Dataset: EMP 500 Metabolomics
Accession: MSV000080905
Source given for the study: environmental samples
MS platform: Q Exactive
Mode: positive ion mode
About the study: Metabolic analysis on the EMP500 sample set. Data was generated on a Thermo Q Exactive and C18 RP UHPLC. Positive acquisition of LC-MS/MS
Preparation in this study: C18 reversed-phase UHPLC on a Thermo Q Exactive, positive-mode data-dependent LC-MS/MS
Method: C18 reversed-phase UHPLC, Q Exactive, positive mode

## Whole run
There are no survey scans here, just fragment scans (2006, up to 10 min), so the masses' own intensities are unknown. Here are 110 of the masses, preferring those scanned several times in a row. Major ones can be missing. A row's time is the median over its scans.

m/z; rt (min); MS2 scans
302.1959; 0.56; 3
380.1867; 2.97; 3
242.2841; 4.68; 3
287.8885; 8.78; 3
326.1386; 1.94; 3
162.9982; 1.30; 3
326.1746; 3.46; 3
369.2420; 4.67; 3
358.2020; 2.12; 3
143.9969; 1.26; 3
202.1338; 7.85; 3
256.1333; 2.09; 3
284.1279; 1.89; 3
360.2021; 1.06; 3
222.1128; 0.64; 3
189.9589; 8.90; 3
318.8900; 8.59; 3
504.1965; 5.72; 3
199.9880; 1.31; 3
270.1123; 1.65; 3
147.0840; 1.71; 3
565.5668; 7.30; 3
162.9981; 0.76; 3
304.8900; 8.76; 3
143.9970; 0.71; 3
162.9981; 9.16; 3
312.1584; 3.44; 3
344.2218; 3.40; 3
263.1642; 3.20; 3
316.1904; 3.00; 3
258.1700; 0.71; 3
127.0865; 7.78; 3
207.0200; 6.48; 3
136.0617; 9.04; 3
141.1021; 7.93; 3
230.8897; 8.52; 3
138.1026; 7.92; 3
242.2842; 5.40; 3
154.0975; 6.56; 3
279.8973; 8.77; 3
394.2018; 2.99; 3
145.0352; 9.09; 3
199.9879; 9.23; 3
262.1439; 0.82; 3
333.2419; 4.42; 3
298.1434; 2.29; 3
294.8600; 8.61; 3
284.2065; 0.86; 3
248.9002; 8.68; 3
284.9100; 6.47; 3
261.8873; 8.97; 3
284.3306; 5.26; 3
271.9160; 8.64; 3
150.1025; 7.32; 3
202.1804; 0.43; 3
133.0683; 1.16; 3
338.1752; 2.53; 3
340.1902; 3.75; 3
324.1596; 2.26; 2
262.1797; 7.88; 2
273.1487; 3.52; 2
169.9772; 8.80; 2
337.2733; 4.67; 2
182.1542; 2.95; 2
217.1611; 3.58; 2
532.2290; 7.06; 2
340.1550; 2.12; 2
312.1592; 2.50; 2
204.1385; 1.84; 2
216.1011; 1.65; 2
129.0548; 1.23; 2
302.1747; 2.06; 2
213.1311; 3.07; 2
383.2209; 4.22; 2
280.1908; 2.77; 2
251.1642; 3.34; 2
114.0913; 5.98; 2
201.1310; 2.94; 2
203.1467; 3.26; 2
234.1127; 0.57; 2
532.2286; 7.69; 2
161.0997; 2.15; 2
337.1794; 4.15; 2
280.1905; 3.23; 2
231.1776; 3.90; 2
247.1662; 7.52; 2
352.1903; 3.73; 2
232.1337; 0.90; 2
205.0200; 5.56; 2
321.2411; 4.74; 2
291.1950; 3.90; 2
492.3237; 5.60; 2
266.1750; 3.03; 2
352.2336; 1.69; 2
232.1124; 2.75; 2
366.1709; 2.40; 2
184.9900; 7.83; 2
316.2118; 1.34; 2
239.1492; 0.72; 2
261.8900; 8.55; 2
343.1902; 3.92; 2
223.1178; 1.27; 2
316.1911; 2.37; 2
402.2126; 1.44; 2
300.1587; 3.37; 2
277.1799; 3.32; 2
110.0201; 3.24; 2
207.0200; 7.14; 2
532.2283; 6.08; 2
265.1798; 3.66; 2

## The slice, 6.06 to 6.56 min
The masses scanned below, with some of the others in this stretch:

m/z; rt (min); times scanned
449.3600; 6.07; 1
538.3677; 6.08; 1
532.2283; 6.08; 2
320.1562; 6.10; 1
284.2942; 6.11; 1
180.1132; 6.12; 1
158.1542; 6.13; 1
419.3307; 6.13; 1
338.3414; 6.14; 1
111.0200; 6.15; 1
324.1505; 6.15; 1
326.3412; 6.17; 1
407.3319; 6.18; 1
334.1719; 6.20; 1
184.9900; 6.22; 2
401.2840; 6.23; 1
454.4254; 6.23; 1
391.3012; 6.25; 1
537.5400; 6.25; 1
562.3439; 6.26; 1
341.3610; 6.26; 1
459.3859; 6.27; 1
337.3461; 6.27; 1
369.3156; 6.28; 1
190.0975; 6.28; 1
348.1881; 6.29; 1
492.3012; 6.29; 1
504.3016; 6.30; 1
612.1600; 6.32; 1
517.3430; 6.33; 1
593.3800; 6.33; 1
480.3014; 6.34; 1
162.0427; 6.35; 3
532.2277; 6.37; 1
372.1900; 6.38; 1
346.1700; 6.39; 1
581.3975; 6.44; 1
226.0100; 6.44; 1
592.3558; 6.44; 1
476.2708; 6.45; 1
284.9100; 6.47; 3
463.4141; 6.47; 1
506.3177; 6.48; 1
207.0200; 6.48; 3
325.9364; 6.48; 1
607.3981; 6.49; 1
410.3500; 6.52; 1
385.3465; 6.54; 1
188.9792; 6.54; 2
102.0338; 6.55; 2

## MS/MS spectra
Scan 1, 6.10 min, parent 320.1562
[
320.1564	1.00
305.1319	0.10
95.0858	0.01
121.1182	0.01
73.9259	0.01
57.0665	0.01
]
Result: Tentatively (6-tert-butyl-2-pyridinyl)-diphenylphosphane, CC(C)(C)c1cccc(P(c2ccccc2)c2ccccc2)n1 (C21H22NP, [M+H]+).
Structure candidates for C21H22NP [M+H]+, most likely first: (6-tert-butyl-2-pyridinyl)-diphenylphosphane, CC(C)(C)c1cccc(P(c2ccccc2)c2ccccc2)n1 0.52 | something else 0.48
Peaks: 305.1319: C20H20NP+• | 320.1564: precursor

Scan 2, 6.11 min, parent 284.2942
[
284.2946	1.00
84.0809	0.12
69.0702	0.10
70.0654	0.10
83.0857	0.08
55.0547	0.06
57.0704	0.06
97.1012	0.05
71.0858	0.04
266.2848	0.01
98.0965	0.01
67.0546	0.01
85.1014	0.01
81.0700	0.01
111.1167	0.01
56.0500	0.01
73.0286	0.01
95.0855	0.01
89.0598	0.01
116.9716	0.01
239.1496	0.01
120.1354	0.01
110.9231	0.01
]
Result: C18H38NO+; most likely C18H37NO as [M+H]+. No structure assigned.
Structure candidates for C18H37NO [M+H]+, most likely first: N-octadecylidenehydroxylamine, CCCCCCCCCCCCCCCCCC=NO 0.18 | something else 0.82
Peaks: 55.0547: C4H7+ | 56.0500: C3H6N+ | 57.0704: C4H9+ | 67.0546: C5H7+ | 69.0702: C5H9+ | 70.0654: C4H8N+ | 71.0858: C5H11+ | 81.0700: C6H9+ | 83.0857: C6H11+ | 84.0809: C5H10N+ | 85.1014: C6H13+ (loss of C12H25NO) | 95.0855: C7H11+ | 97.1012: C7H13+ (loss of C11H25NO) | 98.0965: C6H12N+ (loss of C12H26O) | 111.1167: C8H15+ (loss of C10H23NO) | 266.2848: C18H36N+ (loss of H2O) | 284.2946: precursor

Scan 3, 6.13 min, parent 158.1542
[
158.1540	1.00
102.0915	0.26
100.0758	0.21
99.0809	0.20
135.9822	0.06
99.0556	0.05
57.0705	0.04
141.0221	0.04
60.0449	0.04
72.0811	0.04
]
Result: C9H20NO+; most likely C9H19NO as [M+H]+. No structure assigned.
Structure candidates for C9H19NO [M+H]+, most likely first: N,N-dibutylformamide, CCCCN(C=O)CCCC 0.08 | N-heptylacetamide, CCCCCCCNC(C)=O 0.05 | 3-methyl-N-propylpentanamide, CCCNC(=O)CC(C)CC 0.05 | something else 0.82
Peaks: 57.0705: C4H9+ (loss of C5H11NO) | 60.0449: C2H6NO+ (loss of C7H14) | 72.0811: C4H10N+ (loss of C5H10O) | 99.0809: C6H11O+ (loss of C3H9N) | 100.0758: C5H10NO+ (loss of C4H10) | 102.0915: C5H12NO+ (loss of C4H8) | 158.1540: precursor

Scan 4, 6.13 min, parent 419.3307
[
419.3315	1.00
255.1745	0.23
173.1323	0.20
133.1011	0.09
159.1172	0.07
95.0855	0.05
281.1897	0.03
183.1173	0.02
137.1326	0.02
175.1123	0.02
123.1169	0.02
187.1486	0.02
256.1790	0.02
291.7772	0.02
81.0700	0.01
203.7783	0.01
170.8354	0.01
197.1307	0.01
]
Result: Tentative composition C30H43O+.
Structure candidates for C30H42O [M+H]+, most likely first: CC1=C(C=CC2=CC=C(C=O)C(C)(C=CC3=C(C)CCCC3(C)C)C2)C(C)(C)CCC1 0.38 | CC(C=CC1=C(C)CCCC1(C)C)=CC=CC(C)=CCOCc1cc(C)c(C)c(C)c1 0.08 | CC(C)C1=CC2=CCC3C(C)(C(=O)C4CC5CC4C4CC=CC54)CCCC3(C)C2CC1 0.03 | something else 0.51
Peaks: 81.0700: C6H9+ | 95.0855: C7H11+ | 123.1169: C9H15+ | 133.1011: C10H13+ | 137.1326: C10H17+ | 159.1172: C12H15+ | 173.1323: C13H17+ | 175.1123: C12H15O+ | 183.1173: C14H15+ | 187.1486: C14H19+ | 255.1745: C18H23O+ (loss of C12H20) | 281.1897: C20H25O+ (loss of C10H18) | 419.3315: precursor

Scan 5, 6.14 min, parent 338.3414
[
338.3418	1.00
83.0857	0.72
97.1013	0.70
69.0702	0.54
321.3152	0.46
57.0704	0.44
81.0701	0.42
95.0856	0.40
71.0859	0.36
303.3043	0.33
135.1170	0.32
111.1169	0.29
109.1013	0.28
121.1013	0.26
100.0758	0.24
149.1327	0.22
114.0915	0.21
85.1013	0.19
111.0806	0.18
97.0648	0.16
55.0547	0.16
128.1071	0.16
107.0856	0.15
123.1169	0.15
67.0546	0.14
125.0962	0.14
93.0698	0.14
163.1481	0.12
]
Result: C22H44NO+; most likely C22H43NO as [M+H]+. No structure assigned.
Peaks: 55.0547: C4H7+ | 57.0704: C4H9+ | 67.0546: C5H7+ | 69.0702: C5H9+ | 71.0859: C5H11+ | 81.0701: C6H9+ | 83.0857: C6H11+ | 85.1013: C6H13+ | 93.0698: C7H9+ | 95.0856: C7H11+ | 97.0648: C6H9O+ | 97.1013: C7H13+ | 100.0758: C5H10NO+ | 107.0856: C8H11+ | 109.1013: C8H13+ | 111.0806: C7H11O+ | 111.1169: C8H15+ | 114.0915: C6H12NO+ | 121.1013: C9H13+ | 123.1169: C9H15+ | 125.0962: C8H13O+ | 128.1071: C7H14NO+ | 135.1170: C10H15+ | 149.1327: C11H17+ | 163.1481: C12H19+ | 303.3043: C22H39+ (loss of H2O + NH3) | 321.3152: C22H41O+ (loss of NH3) | 338.3418: precursor

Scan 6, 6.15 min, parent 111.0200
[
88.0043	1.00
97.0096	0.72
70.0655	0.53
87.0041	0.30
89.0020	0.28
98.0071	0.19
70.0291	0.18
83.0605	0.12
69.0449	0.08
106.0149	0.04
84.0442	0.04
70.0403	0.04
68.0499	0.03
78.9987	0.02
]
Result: No confident formula. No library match.

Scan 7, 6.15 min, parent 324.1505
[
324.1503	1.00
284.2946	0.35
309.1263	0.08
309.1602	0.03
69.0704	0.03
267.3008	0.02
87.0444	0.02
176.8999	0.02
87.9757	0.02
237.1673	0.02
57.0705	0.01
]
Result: Small ions: 87.0444 C4H7O2+, 69.0704 C5H9+. No confident formula. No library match.

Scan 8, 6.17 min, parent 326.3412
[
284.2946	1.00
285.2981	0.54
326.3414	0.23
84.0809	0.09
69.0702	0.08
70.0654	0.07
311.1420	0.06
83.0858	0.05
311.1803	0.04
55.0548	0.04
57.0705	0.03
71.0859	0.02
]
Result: Composition C21H44NO+; not identified further.
Peaks: 55.0548: C4H7+ | 69.0702: C5H9+ | 70.0654: C4H8N+ | 83.0858: C6H11+ | 84.0809: C5H10N+ | 284.2946: C18H38NO+ (loss of C3H6) | 326.3414: precursor

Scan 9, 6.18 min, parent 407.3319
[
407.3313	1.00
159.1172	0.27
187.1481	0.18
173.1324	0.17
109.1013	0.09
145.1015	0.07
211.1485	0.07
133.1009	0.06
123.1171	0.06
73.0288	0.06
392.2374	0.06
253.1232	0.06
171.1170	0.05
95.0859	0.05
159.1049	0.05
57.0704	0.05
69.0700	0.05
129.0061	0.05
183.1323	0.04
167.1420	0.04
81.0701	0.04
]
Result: Small ions: 173.1324 C13H17+, 171.1170 C13H15+, 159.1172 C12H15+, 145.1015 C11H13+, 133.1009 C10H13+, 123.1171 C9H15+, 109.1013 C8H13+, 95.0859 C7H11+, 81.0701 C6H9+, 73.0288 C3H5O2+, 69.0700 C5H9+, 57.0704 C4H9+. Ranked ion formulas (unconfirmed): C29H43O+, score 0.47. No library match.

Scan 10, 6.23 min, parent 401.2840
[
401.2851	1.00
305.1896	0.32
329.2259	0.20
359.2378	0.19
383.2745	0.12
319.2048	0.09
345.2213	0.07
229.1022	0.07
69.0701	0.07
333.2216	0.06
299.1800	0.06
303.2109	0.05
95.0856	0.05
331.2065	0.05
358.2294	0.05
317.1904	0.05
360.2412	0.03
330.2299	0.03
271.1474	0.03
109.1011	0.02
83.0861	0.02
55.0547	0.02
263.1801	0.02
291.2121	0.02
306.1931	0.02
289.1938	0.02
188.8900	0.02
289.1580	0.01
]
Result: The ion is best explained as C29H37O+.
Peaks: 55.0547: C4H7+ | 69.0701: C5H9+ | 83.0861: C6H11+ | 95.0856: C7H11+ | 109.1011: C8H13+ | 229.1022: C18H13+ (loss of C11H24O) | 263.1801: C20H23+ (loss of C9H14O) | 271.1474: C21H19+ (loss of C8H18O) | 289.1580: C21H21O+ (loss of C8H16) | 289.1938: C22H25+ (loss of C7H12O) | 291.2121: C22H27+ (loss of C7H10O) | 299.1800: C23H23+ (loss of C6H14O) | 303.2109: C23H27+ (loss of C6H10O) | 305.1896: C22H25O+ (loss of C7H12) | 317.1904: C23H25O+ (loss of C6H12) | 319.2048: C23H27O+ (loss of C6H10) | 329.2259: C25H29+ (loss of C4H8O) | 331.2065: C24H27O+ (loss of C5H10) | 333.2216: C24H29O+ (loss of C5H8) | 345.2213: C25H29O+ (loss of C4H8) | 358.2294: C26H30O+• | 359.2378: C26H31O+ (loss of C3H6) | 383.2745: C29H35+ (loss of H2O) | 401.2851: precursor

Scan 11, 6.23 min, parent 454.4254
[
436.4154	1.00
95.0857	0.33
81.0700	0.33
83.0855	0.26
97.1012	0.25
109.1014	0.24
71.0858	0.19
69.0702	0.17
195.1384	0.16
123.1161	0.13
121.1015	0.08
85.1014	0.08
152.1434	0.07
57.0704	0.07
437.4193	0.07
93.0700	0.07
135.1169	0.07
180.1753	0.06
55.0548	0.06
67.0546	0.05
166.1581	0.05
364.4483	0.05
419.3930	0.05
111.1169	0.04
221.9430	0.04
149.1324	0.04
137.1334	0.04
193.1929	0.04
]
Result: C28H56NO3+; most likely C28H55NO3 as [M+H]+. No structure assigned.
Peaks: 55.0548: C4H7+ | 57.0704: C4H9+ | 67.0546: C5H7+ | 69.0702: C5H9+ | 71.0858: C5H11+ | 81.0700: C6H9+ | 83.0855: C6H11+ | 85.1014: C6H13+ | 93.0700: C7H9+ | 95.0857: C7H11+ | 97.1012: C7H13+ | 109.1014: C8H13+ | 111.1169: C8H15+ | 121.1015: C9H13+ | 123.1161: C9H15+ | 135.1169: C10H15+ | 149.1324: C11H17+ | 152.1434: C10H18N+ | 180.1753: C12H22N+ | 195.1384: C12H19O2+ | 436.4154: C28H54NO2+ (loss of H2O)

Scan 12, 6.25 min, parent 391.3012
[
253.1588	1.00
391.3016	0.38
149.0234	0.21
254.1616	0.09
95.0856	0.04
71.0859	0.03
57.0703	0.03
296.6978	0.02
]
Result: Ranked ion formulas (unconfirmed): C28H39O+, score 0.26. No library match.

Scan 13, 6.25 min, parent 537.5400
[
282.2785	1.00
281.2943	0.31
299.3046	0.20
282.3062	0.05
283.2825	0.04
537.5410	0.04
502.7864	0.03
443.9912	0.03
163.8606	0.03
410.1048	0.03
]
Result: [M+H]+ of C34H68N2O2; probably N-[2-(hexadecanoylamino)ethyl]hexadecanamide, CCCCCCCCCCCCCCCC(=O)NCCNC(=O)CCCCCCCCCCCCCCC or a near isomer.
Peaks: 281.2943: C18H37N2+ | 282.2785: C18H36NO+ | 299.3046: C18H39N2O+ | 537.5410: precursor

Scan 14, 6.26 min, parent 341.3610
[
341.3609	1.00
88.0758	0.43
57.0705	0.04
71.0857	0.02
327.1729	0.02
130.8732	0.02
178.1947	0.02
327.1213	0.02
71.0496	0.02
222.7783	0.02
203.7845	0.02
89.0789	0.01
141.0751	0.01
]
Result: Composition C22H46NO+; not identified further. What was isolated is the M+1 isotope of that ion.

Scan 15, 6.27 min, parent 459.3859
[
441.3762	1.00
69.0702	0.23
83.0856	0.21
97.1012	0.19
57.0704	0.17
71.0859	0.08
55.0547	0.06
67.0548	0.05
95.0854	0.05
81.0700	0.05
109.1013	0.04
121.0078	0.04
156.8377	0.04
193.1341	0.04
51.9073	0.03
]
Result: Tentative composition C30H51O3+.

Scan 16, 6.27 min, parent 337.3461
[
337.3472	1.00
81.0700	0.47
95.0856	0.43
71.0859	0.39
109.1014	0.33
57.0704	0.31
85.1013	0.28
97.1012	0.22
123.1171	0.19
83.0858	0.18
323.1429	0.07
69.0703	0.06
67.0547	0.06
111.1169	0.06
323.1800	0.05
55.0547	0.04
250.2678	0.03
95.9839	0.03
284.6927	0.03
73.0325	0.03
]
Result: Composition C23H45O+; not identified further.
Structure candidates for C23H46O2 [M+H-H2O]+, most likely first: 6-Hydroxy-4-tricosanone, CCCCCCCCCCCCCCCCCC(O)CC(=O)CCC 0.11 | CCCCCCCCCCCCCCCCCCCC(=O)CCCO (in silico) 0.04 | something else 0.85
Peaks: 55.0547: C4H7+ | 57.0704: C4H9+ | 67.0547: C5H7+ | 69.0703: C5H9+ | 71.0859: C5H11+ | 81.0700: C6H9+ | 83.0858: C6H11+ | 85.1013: C6H13+ | 95.0856: C7H11+ | 97.1012: C7H13+ | 109.1014: C8H13+ | 111.1169: C8H15+ | 123.1171: C9H15+ | 337.3472: precursor

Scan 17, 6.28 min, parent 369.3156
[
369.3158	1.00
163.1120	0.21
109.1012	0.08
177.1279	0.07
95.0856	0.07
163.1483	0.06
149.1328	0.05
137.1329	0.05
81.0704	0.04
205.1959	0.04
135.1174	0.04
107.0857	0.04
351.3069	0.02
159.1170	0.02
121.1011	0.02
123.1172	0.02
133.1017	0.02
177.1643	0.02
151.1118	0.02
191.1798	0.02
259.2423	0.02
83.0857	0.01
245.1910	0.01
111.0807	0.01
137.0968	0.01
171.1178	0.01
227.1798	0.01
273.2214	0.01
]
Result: The ion is best explained as C26H41O+.
Peaks: 81.0704: C6H9+ | 83.0857: C6H11+ | 95.0856: C7H11+ | 107.0857: C8H11+ | 109.1012: C8H13+ | 111.0807: C7H11O+ | 121.1011: C9H13+ | 123.1172: C9H15+ | 133.1017: C10H13+ | 135.1174: C10H15+ | 137.0968: C9H13O+ | 137.1329: C10H17+ | 149.1328: C11H17+ | 151.1118: C10H15O+ | 159.1170: C12H15+ | 163.1120: C11H15O+ | 163.1483: C12H19+ | 171.1178: C13H15+ (loss of C13H26O) | 177.1279: C12H17O+ (loss of C14H24) | 177.1643: C13H21+ (loss of C13H20O) | 191.1798: C14H23+ (loss of C12H18O) | 205.1959: C15H25+ (loss of C11H16O) | 227.1798: C17H23+ (loss of C9H18O) | 245.1910: C17H25O+ (loss of C9H16) | 259.2423: C19H31+ (loss of C7H10O) | 273.2214: C19H29O+ (loss of C7H12) | 351.3069: C26H39+ (loss of H2O) | 369.3158: precursor

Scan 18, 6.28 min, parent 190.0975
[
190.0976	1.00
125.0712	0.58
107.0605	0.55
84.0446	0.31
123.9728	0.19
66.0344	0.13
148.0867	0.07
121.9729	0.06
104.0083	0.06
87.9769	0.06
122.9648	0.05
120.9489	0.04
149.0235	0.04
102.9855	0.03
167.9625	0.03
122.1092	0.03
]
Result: C10H12N3O+; most likely C10H11N3O as [M+H]+. No structure assigned.
Structure candidates for C10H11N3O [M+H]+, most likely first: Cc1cc(C)n2c(=O)cc(C)nc2n1 (in silico) 0.20 | something else 0.80
Peaks: 66.0344: C4H4N+ (loss of C6H8N2O) | 84.0446: C4H6NO+ (loss of C6H6N2) | 107.0605: C6H7N2+ (loss of C4H5NO) | 125.0712: C6H9N2O+ (loss of C4H3N) | 148.0867: C8H10N3+ (loss of C2H2O) | 190.0976: precursor

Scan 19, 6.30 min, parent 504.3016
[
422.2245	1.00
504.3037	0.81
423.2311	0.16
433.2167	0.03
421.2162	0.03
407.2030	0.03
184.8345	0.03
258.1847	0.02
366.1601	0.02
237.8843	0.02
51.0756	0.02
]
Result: Composition C21H46NO12+; not identified further. This scan alone may not settle the call.

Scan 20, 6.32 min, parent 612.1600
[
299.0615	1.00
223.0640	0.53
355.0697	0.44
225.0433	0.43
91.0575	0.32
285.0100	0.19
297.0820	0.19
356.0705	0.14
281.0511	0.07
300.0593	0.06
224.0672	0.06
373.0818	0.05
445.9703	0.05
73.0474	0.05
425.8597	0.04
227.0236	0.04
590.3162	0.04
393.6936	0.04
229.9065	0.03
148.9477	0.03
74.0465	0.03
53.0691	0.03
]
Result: Likely siloxane background ion.

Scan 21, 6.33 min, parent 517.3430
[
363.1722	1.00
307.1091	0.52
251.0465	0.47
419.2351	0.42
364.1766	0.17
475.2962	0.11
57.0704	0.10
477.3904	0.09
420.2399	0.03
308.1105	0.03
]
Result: C31H50O4P+; most likely C31H49O4P as [M+H]+. No structure assigned.
Structure candidates for C31H49O4P [M+H]+, most likely first: CC(C)OP(=O)(Oc1ccc(C(C)(C)C)cc1C(C)(C)C)Oc1ccc(C(C)(C)C)cc1C(C)(C)C (in silico) 0.14 | CCCOP(=O)(Oc1ccc(C(C)(C)C)cc1C(C)(C)C)Oc1ccc(C(C)(C)C)cc1C(C)(C)C (in silico) 0.06 | something else 0.80
Peaks: 57.0704: C4H9+ | 251.0465: C12H12O4P+ | 307.1091: C16H20O4P+ | 363.1722: C20H28O4P+ (loss of C11H22) | 419.2351: C24H36O4P+ (loss of C7H14) | 475.2962: C28H44O4P+ (loss of C3H6)

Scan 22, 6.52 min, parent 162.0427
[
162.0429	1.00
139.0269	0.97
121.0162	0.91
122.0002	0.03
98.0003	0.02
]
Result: Likely calcium adduct ion: CaC2H10N4O2+.

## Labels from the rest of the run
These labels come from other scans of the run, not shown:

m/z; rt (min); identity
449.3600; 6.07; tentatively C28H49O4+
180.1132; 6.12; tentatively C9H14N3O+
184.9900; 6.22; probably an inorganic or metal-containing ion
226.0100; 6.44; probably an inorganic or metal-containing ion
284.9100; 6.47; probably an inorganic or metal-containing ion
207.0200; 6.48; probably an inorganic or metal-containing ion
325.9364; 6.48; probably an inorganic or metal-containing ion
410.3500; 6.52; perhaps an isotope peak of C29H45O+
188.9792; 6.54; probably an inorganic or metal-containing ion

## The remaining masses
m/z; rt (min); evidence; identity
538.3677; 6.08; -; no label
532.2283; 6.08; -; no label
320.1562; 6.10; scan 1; tentatively (6-tert-butyl-2-pyridinyl)-diphenylphosphane, C21H22NP [M+H]+
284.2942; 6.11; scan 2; probably C18H37NO [M+H]+
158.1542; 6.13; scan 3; probably C9H19NO [M+H]+
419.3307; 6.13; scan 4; tentatively C30H43O+
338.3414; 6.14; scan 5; probably C22H43NO [M+H]+
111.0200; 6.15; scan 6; no label
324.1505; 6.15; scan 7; no label
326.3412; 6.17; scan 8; C21H44NO+
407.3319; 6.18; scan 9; no label
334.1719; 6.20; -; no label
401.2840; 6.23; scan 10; C29H37O+
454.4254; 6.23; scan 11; probably C28H55NO3 [M+H]+
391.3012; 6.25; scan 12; no label
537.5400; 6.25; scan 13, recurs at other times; likely N-[2-(hexadecanoylamino)ethyl]hexadecanamide or an isomer, C34H68N2O2 [M+H]+, usually a lab contaminant (perhaps background, or a peak's tail)
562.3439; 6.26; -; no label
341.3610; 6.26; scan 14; perhaps an isotope peak of C22H46NO+
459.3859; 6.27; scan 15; tentatively C30H51O3+
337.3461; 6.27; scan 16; C23H45O+
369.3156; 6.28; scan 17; C26H41O+
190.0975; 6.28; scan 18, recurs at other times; probably C10H11N3O [M+H]+ (perhaps background, or a peak's tail)
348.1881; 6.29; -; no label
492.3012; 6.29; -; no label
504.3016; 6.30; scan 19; probably C21H46NO12+
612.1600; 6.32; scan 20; probably a siloxane background ion
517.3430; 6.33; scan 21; probably C31H49O4P [M+H]+
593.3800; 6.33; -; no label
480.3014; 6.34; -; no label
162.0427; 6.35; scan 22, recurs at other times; probably a calcium adduct ion (perhaps background, or a peak's tail)
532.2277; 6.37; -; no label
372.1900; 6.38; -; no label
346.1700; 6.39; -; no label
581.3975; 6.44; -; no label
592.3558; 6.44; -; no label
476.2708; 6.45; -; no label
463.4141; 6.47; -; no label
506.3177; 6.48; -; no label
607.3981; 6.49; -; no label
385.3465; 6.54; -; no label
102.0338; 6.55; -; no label